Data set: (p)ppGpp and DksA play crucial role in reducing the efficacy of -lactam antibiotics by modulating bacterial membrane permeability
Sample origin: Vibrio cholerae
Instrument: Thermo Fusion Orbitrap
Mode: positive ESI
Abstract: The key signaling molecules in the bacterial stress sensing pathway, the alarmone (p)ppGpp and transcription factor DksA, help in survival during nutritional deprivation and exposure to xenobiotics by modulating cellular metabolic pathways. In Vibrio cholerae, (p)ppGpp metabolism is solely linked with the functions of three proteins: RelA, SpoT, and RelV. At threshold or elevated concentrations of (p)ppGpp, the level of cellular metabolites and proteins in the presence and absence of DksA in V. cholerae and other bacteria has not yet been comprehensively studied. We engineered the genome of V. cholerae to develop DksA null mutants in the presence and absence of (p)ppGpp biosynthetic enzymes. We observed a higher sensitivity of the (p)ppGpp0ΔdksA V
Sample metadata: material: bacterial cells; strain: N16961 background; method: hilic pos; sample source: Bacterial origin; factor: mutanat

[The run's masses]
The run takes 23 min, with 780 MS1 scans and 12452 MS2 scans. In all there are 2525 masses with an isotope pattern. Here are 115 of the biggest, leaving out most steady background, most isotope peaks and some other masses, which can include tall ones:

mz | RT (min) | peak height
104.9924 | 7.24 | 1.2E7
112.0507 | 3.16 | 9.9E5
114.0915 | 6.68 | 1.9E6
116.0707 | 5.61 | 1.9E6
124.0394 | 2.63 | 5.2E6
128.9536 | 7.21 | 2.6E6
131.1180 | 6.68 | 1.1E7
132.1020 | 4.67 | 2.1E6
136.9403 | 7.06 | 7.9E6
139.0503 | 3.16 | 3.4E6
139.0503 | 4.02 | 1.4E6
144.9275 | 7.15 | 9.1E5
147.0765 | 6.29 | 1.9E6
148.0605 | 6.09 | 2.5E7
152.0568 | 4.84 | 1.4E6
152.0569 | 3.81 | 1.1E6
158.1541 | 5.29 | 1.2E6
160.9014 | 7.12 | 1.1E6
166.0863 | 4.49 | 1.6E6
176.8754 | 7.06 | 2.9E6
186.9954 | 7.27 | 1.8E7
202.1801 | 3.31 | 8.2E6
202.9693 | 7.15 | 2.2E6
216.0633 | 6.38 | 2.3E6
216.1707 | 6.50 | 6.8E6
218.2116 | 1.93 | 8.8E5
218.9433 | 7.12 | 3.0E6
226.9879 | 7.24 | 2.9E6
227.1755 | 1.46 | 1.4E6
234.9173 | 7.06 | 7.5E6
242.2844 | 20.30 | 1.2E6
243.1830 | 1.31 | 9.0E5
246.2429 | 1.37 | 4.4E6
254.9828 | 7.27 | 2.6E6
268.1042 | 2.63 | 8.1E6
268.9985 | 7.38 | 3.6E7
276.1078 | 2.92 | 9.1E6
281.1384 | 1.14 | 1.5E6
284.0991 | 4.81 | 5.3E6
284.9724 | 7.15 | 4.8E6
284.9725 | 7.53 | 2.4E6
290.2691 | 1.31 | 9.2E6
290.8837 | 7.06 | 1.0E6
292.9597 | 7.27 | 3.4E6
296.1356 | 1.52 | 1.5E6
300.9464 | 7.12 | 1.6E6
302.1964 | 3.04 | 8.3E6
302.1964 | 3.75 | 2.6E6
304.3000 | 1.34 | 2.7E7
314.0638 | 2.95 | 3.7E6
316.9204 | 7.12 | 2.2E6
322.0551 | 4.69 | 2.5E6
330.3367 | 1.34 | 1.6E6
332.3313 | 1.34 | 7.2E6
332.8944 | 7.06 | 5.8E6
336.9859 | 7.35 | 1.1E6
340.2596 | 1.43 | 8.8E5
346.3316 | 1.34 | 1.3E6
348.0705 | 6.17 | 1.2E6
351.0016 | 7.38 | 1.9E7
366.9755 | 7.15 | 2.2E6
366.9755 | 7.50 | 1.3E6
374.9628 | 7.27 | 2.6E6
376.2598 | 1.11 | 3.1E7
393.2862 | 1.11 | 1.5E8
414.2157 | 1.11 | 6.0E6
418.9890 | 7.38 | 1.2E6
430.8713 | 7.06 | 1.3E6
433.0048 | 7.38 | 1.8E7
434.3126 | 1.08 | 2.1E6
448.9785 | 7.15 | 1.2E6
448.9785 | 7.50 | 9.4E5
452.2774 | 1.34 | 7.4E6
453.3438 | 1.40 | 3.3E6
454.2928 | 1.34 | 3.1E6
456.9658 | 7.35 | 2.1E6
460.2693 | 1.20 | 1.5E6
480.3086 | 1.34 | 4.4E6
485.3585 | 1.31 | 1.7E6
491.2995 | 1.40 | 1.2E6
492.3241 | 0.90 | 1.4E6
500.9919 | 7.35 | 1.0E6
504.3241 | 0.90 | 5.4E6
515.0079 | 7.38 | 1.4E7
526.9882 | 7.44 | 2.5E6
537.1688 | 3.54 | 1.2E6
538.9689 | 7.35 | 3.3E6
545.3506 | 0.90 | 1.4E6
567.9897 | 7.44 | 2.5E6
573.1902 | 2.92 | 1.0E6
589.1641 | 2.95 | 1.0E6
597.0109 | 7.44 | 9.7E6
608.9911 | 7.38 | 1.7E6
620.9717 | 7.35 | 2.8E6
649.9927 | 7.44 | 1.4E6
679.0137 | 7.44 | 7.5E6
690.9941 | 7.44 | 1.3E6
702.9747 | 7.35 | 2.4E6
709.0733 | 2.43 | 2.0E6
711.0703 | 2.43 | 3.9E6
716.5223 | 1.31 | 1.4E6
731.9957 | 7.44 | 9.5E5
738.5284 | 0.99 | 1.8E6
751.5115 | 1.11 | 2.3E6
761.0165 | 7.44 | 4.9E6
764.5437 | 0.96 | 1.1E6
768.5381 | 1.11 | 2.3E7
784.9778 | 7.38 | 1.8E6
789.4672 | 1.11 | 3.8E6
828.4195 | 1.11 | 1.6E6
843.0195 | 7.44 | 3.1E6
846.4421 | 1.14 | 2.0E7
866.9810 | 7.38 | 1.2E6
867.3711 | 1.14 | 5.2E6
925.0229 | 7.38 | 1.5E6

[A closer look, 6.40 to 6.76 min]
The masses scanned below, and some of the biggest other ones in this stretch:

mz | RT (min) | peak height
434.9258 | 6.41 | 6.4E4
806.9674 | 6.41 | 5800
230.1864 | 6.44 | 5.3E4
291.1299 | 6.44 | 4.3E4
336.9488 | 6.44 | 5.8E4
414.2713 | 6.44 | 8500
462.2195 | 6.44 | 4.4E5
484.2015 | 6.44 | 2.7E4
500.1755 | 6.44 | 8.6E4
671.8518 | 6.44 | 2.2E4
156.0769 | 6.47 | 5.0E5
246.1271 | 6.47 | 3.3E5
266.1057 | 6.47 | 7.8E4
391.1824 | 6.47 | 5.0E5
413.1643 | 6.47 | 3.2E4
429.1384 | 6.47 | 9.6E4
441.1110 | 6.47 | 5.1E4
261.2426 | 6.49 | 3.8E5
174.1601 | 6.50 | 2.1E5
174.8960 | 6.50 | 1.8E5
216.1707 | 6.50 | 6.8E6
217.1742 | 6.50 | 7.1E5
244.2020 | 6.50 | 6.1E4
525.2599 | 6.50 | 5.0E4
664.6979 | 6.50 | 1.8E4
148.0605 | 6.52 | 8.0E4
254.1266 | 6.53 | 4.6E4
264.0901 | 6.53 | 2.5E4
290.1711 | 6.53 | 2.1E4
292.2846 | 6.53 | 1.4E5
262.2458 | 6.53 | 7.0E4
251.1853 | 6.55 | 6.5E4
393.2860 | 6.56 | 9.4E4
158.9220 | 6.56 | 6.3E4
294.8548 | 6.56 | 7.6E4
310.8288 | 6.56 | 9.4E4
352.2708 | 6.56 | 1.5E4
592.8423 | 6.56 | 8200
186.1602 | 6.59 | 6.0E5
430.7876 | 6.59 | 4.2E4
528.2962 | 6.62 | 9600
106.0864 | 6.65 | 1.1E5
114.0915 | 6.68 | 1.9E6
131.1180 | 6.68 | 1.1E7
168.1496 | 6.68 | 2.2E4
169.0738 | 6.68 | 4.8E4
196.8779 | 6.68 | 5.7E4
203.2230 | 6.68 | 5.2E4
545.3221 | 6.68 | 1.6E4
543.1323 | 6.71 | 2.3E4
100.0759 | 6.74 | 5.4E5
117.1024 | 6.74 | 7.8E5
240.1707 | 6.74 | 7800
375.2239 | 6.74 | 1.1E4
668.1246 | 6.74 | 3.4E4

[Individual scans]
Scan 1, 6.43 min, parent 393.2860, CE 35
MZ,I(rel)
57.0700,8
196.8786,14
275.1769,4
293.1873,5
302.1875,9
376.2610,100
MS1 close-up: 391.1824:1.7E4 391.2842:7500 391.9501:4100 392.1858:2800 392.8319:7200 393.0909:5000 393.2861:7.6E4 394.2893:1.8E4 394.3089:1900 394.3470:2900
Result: Losses from the precursor: NH3 to 376.2610. Assigned product ions: 376.2610 C21H34N3O3+, 293.1873 C16H25N2O3+, 57.0700 C4H9+. Tentatively CC(C)(C)C(=O)Nc1cc(NC(=O)C(C)(C)C)cc(NC(=O)C(C)(C)C)c1 or a related isomer (C21H33N3O3, [M+NH4]+). Confidence 0.50. Likely class: Benzene and substituted derivatives.
Ranked candidates for C21H33N3O3 [M+NH4]+:
0.36 CC(C)(C)C(=O)Nc1cc(NC(=O)C(C)(C)C)cc(NC(=O)C(C)(C)C)c1
0.64 not listed

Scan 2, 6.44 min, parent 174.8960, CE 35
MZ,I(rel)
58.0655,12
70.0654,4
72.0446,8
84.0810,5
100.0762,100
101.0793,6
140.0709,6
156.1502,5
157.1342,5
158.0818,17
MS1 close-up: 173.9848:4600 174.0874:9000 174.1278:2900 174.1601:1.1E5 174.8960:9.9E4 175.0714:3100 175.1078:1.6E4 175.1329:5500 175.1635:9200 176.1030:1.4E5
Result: Formula: undetermined. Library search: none. The spectrum may be mixed.

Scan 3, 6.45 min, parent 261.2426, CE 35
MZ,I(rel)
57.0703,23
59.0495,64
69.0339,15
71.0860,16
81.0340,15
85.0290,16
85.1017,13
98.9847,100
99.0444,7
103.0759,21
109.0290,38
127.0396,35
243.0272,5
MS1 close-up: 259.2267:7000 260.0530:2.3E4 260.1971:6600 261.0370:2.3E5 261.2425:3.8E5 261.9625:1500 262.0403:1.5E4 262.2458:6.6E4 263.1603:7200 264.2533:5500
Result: Fragment formulas: 103.0759 C5H11O2+, 59.0495 C3H7O+, 57.0703 C4H9+. Ion formula C15H33O3+; adduct and structure open.

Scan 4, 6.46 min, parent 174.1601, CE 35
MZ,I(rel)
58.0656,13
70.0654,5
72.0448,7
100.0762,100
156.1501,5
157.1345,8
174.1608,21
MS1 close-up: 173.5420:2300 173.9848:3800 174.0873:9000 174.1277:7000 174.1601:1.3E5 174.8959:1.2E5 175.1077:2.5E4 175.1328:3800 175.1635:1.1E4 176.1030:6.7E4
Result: Assigned ions: 157.1345 C8H17N2O+, 156.1501 C8H18N3+, 100.0762 C5H10NO+, 72.0448 C3H6NO+, 70.0654 C4H8N+, 58.0656 C3H8N+. Tentatively N-[3-(3-aminopropylamino)propyl]acetamide, CC(=O)NCCCNCCCN or a related isomer (C8H19N3O, [M+H]+). Confidence 0.52. Likely class: Carboxylic acids and derivatives. The spectrum may be mixed.
Ranked candidates for C8H19N3O [M+H]+:
0.38 N-[3-(3-aminopropylamino)propyl]acetamide, CC(=O)NCCCNCCCN
0.62 not listed

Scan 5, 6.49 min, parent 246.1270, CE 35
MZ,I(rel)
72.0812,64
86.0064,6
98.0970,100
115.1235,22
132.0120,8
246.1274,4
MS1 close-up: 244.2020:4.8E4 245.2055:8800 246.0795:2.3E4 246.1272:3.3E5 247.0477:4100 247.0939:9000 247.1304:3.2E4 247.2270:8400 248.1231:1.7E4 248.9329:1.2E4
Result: Peaks explained: 115.1235 C6H15N2+, 98.0970 C6H12N+, 72.0812 C4H10N+. Best ion formula, uncertain: C10H20N3O2S+. Confidence 0.68.

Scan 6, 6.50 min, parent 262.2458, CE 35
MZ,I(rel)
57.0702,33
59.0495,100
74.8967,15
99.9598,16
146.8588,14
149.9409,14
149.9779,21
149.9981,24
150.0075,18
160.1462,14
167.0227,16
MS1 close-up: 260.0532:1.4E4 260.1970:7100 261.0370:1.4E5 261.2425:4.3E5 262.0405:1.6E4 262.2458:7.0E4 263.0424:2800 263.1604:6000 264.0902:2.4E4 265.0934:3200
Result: Tentatively 1-[2-(2-methoxyethoxy)ethoxy]decane, CCCCCCCCCCOCCOCCOC or a related isomer (C15H32O3, [M+H]+). Confidence 0.52. Likely class: Organooxygen compounds. What was isolated is the M+1 isotope of that ion.

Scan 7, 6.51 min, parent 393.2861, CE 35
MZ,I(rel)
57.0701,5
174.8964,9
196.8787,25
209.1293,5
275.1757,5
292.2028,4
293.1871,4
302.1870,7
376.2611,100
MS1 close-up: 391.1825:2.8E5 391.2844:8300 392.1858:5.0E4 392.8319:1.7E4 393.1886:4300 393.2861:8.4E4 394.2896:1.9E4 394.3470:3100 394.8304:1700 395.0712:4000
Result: Losses from the precursor: NH3 to 376.2611. Fragments: 376.2611 C21H34N3O3+, 209.1293 C11H17N2O2+. Tentatively CC(C)(C)C(=O)Nc1cc(NC(=O)C(C)(C)C)cc(NC(=O)C(C)(C)C)c1 or a related isomer (C21H33N3O3, [M+NH4]+). Confidence 0.50. Likely class: Benzene and substituted derivatives.
Ranked candidates for C21H33N3O3 [M+NH4]+:
0.36 CC(C)(C)C(=O)Nc1cc(NC(=O)C(C)(C)C)cc(NC(=O)C(C)(C)C)c1
0.64 not listed

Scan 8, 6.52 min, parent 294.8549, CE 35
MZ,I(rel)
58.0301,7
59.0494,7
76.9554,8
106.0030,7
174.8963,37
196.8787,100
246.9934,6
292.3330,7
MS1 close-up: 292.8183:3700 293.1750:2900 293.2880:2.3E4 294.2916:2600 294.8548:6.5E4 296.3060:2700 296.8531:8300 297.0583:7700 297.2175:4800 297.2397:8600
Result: Likely inorganic or metal-containing ion. A better scan would help confirm this. Confidence 0.78.

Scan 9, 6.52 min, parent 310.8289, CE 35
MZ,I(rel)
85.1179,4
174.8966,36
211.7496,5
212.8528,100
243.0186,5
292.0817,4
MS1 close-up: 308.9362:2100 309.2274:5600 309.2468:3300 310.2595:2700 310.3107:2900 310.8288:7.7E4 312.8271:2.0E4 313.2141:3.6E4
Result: Likely inorganic or metal-containing ion. A better scan would help confirm this. Confidence 0.78.

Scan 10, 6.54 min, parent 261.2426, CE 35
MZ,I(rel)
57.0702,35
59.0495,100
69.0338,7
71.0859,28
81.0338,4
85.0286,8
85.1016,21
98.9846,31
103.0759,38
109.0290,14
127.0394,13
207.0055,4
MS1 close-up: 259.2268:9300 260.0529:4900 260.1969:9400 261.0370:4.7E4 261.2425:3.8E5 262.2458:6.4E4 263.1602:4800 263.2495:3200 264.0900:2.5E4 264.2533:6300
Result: Assigned ions: 103.0759 C5H11O2+, 85.1016 C6H13+, 71.0859 C5H11+, 69.0338 C4H5O+, 59.0495 C3H7O+, 57.0702 C4H9+. Tentatively 1-[2-(2-methoxyethoxy)ethoxy]decane, CCCCCCCCCCOCCOCCOC or a related isomer (C15H32O3, [M+H]+). Confidence 0.63. Likely class: Organooxygen compounds.

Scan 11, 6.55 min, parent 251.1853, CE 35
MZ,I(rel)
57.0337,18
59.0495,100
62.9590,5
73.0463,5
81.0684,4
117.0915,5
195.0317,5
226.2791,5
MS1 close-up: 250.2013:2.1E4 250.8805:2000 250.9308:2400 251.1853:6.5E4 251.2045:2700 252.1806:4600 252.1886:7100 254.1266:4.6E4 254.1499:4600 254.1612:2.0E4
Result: Fragment formulas: 59.0495 C3H7O+, 57.0337 C3H5O+. Tentatively Tetrapropylene glycol, CC(O)COC(C)COC(C)COC(C)CO or a related isomer (C12H26O5, [M+H]+). Confidence 0.51. Likely class: Organooxygen compounds.
Ranked candidates for C12H26O5 [M+H]+:
0.38 Tetrapropylene glycol, CC(O)COC(C)COC(C)COC(C)CO
0.07 CC(O)COCC(C)OC(C)COCC(C)O
0.06 1-[2-[2-(2-hydroxypropoxy)propoxy]propoxy]propan-2-ol, CC(O)COCC(C)OCC(C)OCC(C)O
0.04 3-[3-[3-(3-hydroxypropoxy)propoxy]propoxy]propan-1-ol, OCCCOCCCOCCCOCCCO
0.45 not listed

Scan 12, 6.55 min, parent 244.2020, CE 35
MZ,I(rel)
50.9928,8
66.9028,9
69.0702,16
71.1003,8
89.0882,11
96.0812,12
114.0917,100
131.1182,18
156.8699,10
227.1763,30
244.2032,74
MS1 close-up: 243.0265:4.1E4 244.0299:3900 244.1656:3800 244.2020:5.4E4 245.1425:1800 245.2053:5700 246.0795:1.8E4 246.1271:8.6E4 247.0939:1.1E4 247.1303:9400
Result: Fragments: 227.1763 C12H23N2O2+, 131.1182 C6H15N2O+, 114.0917 C6H12NO+, 69.0702 C5H9+. Ion formula C12H26N3O2+; adduct and structure open. Confidence 1.00.

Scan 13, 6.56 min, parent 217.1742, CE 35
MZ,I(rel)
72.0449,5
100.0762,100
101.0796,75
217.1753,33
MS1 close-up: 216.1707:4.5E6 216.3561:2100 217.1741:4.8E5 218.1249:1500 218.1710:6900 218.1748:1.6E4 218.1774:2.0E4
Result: Tentatively N-[3-(3-acetamidopropylamino)propyl]acetamide, CC(=O)NCCCNCCCNC(C)=O (C10H21N3O2, [M+H]+). What was isolated is the M+1 isotope of that ion. Confidence 0.60.

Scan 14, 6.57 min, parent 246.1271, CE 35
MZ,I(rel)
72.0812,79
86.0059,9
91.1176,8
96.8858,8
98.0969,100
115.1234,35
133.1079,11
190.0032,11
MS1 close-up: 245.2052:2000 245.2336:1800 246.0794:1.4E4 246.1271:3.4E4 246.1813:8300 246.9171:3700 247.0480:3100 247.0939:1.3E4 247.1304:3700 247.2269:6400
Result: Peaks explained: 115.1234 C6H15N2+, 98.0969 C6H12N+, 72.0812 C4H10N+. Best ion formula, uncertain: C10H20N3O2S+. Confidence 0.68.

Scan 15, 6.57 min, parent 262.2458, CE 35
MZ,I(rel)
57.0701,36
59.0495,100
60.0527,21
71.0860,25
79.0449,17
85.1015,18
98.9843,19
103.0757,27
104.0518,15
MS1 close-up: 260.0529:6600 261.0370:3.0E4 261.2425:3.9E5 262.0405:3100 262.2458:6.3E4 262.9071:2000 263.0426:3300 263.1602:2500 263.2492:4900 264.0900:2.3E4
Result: Tentatively 1-[2-(2-methoxyethoxy)ethoxy]decane, CCCCCCCCCCOCCOCCOC or a related isomer (C15H32O3, [M+H]+). Confidence 0.57. Likely class: Organooxygen compounds. What was isolated is the M+1 isotope of that ion.

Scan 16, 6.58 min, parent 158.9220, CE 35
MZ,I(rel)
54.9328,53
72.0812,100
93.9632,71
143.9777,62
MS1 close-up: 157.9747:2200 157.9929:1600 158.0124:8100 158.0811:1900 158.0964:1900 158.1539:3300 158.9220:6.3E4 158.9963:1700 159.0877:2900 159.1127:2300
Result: Likely inorganic or metal-containing ion. Confidence 0.65.

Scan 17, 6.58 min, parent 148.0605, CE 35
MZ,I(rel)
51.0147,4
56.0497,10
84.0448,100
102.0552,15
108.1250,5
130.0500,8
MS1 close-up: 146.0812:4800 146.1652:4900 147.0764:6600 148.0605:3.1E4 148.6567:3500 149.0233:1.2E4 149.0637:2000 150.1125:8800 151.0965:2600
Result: Assigned ions: 130.0500 C5H8NO3+, 102.0552 C4H8NO2+, 84.0448 C4H6NO+, 56.0497 C3H6N+. [M+H]+ of C5H9NO4: glutamic acid, NC(CCC(=O)O)C(=O)O. Confidence 0.92. Likely class: Carboxylic acids and derivatives.
Ranked candidates for C5H9NO4 [M+H]+:
0.92 glutamic acid, NC(CCC(=O)O)C(=O)O
0.08 not listed

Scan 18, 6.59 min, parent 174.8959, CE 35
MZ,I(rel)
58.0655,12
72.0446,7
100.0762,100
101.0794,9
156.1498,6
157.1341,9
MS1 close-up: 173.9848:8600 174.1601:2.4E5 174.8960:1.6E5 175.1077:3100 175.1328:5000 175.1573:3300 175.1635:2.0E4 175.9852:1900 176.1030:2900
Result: Formula: undetermined. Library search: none. The spectrum may be mixed.

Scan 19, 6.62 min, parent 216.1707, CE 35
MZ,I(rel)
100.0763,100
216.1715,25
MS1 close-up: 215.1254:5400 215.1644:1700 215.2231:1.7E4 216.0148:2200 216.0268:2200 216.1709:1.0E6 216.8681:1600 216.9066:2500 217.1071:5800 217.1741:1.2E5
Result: Ion formula C10H22N3O2+; adduct and structure open. Confidence 1.00.

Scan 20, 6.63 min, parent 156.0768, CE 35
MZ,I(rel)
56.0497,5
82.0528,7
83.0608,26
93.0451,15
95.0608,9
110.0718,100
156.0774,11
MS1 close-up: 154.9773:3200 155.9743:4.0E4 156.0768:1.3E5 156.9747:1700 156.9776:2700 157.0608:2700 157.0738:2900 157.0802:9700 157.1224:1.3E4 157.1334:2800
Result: The precursor loses CH2O2 (formic acid (or H2O + CO)) to 110.0718. Marker ions: 110.0718 histidine immonium. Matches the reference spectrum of histidine. Formula C6H9N3O2, ion [M+H]+, structure NC(Cc1cnc[nH]1)C(=O)O. Isomers are not excluded. Compound class: Organic acids and derivatives > Carboxylic acids and derivatives.

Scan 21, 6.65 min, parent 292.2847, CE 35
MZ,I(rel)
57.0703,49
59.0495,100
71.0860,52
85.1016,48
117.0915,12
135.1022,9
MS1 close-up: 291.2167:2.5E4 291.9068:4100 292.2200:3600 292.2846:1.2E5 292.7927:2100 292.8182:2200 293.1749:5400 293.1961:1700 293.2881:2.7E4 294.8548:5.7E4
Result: Assigned ions: 135.1022 C6H15O3+, 117.0915 C6H13O2+, 85.1016 C6H13+, 71.0860 C5H11+, 59.0495 C3H7O+, 57.0703 C4H9+. Likely formula C16H34O3 ([M+NH4]+, ion C16H38NO3+). Confidence 0.95.

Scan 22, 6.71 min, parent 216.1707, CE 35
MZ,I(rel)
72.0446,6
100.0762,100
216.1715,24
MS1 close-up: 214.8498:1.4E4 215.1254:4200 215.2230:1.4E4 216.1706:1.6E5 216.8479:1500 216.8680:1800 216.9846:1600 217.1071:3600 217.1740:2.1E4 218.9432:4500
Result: Assigned ions: 100.0762 C5H10NO+, 72.0446 C3H6NO+. Ion formula C10H22N3O2+; adduct and structure open. Confidence 1.00.

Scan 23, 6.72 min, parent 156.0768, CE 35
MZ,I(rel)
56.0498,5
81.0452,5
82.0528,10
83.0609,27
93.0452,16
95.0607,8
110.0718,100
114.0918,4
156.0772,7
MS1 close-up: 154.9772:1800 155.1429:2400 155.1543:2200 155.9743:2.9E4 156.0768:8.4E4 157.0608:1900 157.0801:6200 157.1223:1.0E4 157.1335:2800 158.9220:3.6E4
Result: Assigned product ions: 110.0718 C5H8N3+, 93.0452 C5H5N2+, 83.0609 C4H7N2+. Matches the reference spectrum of histidine. Formula C6H9N3O2, ion [M+H]+, structure c1nc[nH]c1CC(N)C(=O)O. Compound class: Organic acids and derivatives / Carboxylic acids and derivatives.

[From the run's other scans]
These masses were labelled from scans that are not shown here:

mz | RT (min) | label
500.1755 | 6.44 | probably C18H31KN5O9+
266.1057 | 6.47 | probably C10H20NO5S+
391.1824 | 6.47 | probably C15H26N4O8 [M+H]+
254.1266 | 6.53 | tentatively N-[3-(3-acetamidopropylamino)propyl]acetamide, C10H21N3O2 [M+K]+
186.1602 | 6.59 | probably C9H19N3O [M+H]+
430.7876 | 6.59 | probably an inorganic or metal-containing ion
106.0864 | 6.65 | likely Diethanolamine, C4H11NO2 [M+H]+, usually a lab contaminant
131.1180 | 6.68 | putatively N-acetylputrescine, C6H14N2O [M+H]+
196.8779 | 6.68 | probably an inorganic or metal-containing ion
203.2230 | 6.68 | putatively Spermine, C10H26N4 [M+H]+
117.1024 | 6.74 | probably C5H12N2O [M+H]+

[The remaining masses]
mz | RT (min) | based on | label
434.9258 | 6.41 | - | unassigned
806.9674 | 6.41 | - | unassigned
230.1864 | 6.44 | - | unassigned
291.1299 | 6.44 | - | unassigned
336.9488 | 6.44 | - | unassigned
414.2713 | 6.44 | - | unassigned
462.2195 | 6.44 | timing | probably [M+H]+ of the molecule that gives 500.1755 (C18H31N5O9)
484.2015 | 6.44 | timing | probably [M+Na]+ of the molecule that gives 500.1755 (C18H31N5O9)
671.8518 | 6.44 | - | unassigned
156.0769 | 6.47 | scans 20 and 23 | putatively histidine, C6H9N3O2 [M+H]+
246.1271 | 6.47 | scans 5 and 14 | tentatively C10H20N3O2S+
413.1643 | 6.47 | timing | probably [M+Na]+ of the molecule that gives 391.1824 (C15H26N4O8)
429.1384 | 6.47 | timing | probably [M+K]+ of the molecule that gives 391.1824 (C15H26N4O8)
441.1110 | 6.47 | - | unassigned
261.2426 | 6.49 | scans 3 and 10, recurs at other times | tentatively 1-[2-(2-methoxyethoxy)ethoxy]decane or an isomer, C15H32O3 [M+H]+, usually a lab contaminant (perhaps background, or a peak's tail)
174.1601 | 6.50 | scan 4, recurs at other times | tentatively N-[3-(3-aminopropylamino)propyl]acetamide or an isomer, C8H19N3O [M+H]+ (the spectrum may be mixed) (perhaps background, or a peak's tail)
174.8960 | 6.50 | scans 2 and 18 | unassigned
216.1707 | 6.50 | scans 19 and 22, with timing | probably [M+H]+ of the molecule that gives 254.1266 (C10H21N3O2)
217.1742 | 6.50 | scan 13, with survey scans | probably an isotope peak of 216.1707
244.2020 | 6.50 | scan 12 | C12H26N3O2+
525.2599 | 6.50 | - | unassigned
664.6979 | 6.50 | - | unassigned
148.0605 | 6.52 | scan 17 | glutamic acid, C5H9NO4 [M+H]+
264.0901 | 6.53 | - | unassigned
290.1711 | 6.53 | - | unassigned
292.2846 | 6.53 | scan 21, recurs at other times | probably C16H34O3 [M+NH4]+ (perhaps background, or a peak's tail)
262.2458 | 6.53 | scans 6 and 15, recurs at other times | perhaps an isotope peak of C15H33O3+ (perhaps background, or a peak's tail)
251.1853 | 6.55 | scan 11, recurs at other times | tentatively Tetrapropylene glycol or an isomer, C12H26O5 [M+H]+, usually a lab contaminant (perhaps background, or a peak's tail)
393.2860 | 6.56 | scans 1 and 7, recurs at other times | tentatively CC(C)(C)C(=O)Nc1cc(NC(=O)C(C)(C)C)cc(NC(=O)C(C)(C)C)c1 or an isomer, C21H33N3O3 [M+NH4]+, usually a lab contaminant (perhaps background, or a peak's tail)
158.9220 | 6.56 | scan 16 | probably an inorganic or metal-containing ion
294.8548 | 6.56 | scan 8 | probably an inorganic or metal-containing ion
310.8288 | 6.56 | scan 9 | probably an inorganic or metal-containing ion
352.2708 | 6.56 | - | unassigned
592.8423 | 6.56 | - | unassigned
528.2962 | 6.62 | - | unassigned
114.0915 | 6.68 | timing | probably [M+H-NH3]+ of the molecule that gives 131.1180 (putatively N-acetylputrescine)
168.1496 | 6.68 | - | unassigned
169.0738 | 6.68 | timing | probably [M+K]+ of the molecule that gives 131.1180 (putatively N-acetylputrescine)
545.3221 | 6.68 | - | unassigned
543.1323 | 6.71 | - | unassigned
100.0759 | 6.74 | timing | probably [M+H-NH3]+ of the molecule that gives 117.1024 (C5H12N2O)
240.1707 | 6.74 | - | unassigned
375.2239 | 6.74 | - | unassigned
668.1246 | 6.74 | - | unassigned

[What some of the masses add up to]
- At 6.44 min, 3 masses probably come from one molecule, C18H31N5O9: 500.1755 [M+K]+, 462.2195 [M+H]+ and 484.2015 [M+Na]+.
- At 6.47 min, 3 masses probably come from one molecule, C15H26N4O8: 391.1824 [M+H]+, 413.1643 [M+Na]+ and 429.1384 [M+K]+.
- At 6.53 min, 2 masses probably come from one molecule, tentatively N-[3-(3-acetamidopropylamino)propyl]acetamide (C10H21N3O2): 254.1266 [M+K]+ and 216.1707 [M+H]+.
- At 6.68 min, 3 masses probably come from one molecule, putatively N-acetylputrescine (C6H14N2O): 131.1180 [M+H]+, 169.0738 [M+K]+ and 114.0915 [M+H-NH3]+.
- At 6.74 min, 2 masses probably come from one molecule, C5H12N2O: 117.1024 [M+H]+ and 100.0759 [M+H-NH3]+.